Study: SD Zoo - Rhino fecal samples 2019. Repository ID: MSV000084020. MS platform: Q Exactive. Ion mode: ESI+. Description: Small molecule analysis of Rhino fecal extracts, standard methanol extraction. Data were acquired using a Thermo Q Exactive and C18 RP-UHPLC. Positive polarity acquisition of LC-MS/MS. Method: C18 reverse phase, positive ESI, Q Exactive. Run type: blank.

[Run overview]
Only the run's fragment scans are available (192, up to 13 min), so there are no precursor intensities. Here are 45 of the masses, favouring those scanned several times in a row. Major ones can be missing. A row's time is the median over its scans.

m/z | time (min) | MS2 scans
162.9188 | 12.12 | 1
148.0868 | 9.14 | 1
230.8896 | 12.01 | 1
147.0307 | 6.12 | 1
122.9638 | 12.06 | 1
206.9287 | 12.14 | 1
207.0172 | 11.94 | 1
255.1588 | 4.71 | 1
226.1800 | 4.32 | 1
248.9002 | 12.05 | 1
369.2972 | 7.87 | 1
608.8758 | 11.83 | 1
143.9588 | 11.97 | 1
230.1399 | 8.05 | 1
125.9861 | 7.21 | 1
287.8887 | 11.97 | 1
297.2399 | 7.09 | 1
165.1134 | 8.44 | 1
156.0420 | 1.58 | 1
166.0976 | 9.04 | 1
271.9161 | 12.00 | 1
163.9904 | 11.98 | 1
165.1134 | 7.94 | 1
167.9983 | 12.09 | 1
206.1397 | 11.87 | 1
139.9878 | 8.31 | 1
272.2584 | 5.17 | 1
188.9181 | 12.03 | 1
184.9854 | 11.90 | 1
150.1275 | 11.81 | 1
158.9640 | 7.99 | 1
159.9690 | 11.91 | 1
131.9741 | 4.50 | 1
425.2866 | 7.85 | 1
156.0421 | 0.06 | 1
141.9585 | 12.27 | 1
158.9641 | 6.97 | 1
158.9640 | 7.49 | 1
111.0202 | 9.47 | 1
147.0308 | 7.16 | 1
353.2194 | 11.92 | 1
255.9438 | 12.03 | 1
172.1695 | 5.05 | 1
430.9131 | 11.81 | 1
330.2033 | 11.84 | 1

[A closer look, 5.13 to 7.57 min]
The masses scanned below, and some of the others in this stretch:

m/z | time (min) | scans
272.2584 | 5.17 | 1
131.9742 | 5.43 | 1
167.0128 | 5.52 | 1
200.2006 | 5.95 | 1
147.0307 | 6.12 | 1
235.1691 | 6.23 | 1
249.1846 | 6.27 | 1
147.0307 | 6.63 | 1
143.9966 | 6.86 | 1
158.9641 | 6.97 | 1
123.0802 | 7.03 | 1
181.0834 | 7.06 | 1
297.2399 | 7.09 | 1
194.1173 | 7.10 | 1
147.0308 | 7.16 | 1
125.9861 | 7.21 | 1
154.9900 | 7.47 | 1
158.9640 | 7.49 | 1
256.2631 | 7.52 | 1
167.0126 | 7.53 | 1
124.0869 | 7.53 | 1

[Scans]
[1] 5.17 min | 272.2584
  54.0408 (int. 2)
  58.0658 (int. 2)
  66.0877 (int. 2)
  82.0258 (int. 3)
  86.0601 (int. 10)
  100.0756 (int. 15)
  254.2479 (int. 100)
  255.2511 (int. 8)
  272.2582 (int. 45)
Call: Ion C16H34NO2+, likely [M+H]+ of C16H33NO2; structure open.
Peak formulas, by exact mass:
86.0601 C4H8NO+
100.0756 C5H10NO+
254.2479 C16H32NO+
272.2582 C16H34NO2+ precursor
Chance of each structure for C16H33NO2 [M+H]+:
0.11 CCCCCCCCCCCCN1CCOC(O)C1 (in silico)
0.89 something else

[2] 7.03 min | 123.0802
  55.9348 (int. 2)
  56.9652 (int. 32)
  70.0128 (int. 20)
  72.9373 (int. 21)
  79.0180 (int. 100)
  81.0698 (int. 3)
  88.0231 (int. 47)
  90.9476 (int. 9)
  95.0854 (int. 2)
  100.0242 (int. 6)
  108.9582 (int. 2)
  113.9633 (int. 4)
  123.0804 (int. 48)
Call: Ion C8H11O+, likely [M+H]+ of C8H10O; structure open.

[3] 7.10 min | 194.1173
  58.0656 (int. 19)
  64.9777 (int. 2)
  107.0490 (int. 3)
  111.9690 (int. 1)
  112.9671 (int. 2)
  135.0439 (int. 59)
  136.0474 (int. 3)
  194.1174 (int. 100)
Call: Tentatively (4-carboxyphenyl)methyl-trimethylazanium, C[N+](C)(C)Cc1ccc(C(=O)O)cc1 (C11H16NO2, [M]+).
Peak formulas, by exact mass:
58.0656 C3H8N+
107.0490 C7H7O+
135.0439 C8H7O2+
194.1174 C11H16NO2+ precursor
Chance of each structure for C11H16NO2 [M]+:
0.58 (4-carboxyphenyl)methyl-trimethylazanium, C[N+](C)(C)Cc1ccc(C(=O)O)cc1
0.06 (3-carboxyphenyl)methyl-trimethylazanium, C[N+](C)(C)Cc1cccc(C(=O)O)c1
0.36 something else

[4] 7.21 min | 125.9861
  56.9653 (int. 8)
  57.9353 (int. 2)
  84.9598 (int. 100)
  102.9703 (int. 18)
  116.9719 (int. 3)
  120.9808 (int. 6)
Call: Reads as calcium adduct ion (CaC3H4NO2+).

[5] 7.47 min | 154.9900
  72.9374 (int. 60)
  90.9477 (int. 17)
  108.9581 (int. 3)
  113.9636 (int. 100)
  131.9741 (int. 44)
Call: Likely inorganic or metal-containing ion.

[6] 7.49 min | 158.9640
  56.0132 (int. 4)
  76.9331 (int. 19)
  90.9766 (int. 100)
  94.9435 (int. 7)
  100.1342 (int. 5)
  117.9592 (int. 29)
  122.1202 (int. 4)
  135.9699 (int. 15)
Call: Likely salt cluster ion.

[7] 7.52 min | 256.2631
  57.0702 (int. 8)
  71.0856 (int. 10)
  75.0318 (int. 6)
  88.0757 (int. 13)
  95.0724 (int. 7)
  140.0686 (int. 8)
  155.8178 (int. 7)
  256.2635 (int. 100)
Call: [M+H]+ of C16H33NO; a weak lead is 4-Dodecylmorpholine, CCCCCCCCCCCCN1CCOCC1 or something close to it.
Peak formulas, by exact mass:
57.0702 C4H9+
71.0856 C5H11+
88.0757 C4H10NO+
256.2635 C16H34NO+ precursor

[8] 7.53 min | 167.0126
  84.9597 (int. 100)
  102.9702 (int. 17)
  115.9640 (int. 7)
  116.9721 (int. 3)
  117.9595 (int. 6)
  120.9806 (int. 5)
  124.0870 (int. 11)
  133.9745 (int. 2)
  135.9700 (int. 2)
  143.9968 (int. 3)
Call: Likely inorganic or metal-containing ion.

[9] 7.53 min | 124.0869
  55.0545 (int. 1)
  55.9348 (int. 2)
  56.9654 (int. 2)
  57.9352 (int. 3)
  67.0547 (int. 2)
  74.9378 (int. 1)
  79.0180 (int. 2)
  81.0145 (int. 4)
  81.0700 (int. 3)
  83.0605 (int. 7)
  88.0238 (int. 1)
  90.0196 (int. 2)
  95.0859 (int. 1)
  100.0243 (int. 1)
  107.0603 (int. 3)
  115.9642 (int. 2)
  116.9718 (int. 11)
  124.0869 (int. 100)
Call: Composition C6H10N3+; not identified further.

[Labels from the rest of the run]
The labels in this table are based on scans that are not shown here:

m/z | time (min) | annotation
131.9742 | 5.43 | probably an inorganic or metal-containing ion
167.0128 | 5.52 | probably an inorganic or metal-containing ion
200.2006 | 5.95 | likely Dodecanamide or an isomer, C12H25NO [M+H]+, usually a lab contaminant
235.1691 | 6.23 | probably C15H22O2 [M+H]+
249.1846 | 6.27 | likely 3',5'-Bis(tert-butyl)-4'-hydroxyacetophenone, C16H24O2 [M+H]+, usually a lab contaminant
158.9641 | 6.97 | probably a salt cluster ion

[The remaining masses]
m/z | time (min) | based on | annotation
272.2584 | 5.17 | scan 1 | probably C16H33NO2 [M+H]+
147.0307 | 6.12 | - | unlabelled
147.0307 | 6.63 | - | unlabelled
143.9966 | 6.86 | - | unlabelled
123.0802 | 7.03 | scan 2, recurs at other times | probably C8H10O [M+H]+ (perhaps background, or a peak's tail)
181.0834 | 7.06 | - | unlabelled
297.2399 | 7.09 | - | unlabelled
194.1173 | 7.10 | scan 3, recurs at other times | tentatively (4-carboxyphenyl)methyl-trimethylazanium, C11H16NO2 [M]+, usually a lab contaminant (perhaps background, or a peak's tail)
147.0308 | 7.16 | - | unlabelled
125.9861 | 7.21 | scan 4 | probably a calcium adduct ion
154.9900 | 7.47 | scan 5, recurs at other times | probably an inorganic or metal-containing ion (perhaps background, or a peak's tail)
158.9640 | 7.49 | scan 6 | probably a salt cluster ion
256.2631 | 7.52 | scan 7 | tentatively 4-Dodecylmorpholine or an isomer, C16H33NO [M+H]+, usually a lab contaminant
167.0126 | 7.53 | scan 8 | probably an inorganic or metal-containing ion
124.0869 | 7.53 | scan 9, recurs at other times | probably C6H10N3+ (perhaps background, or a peak's tail)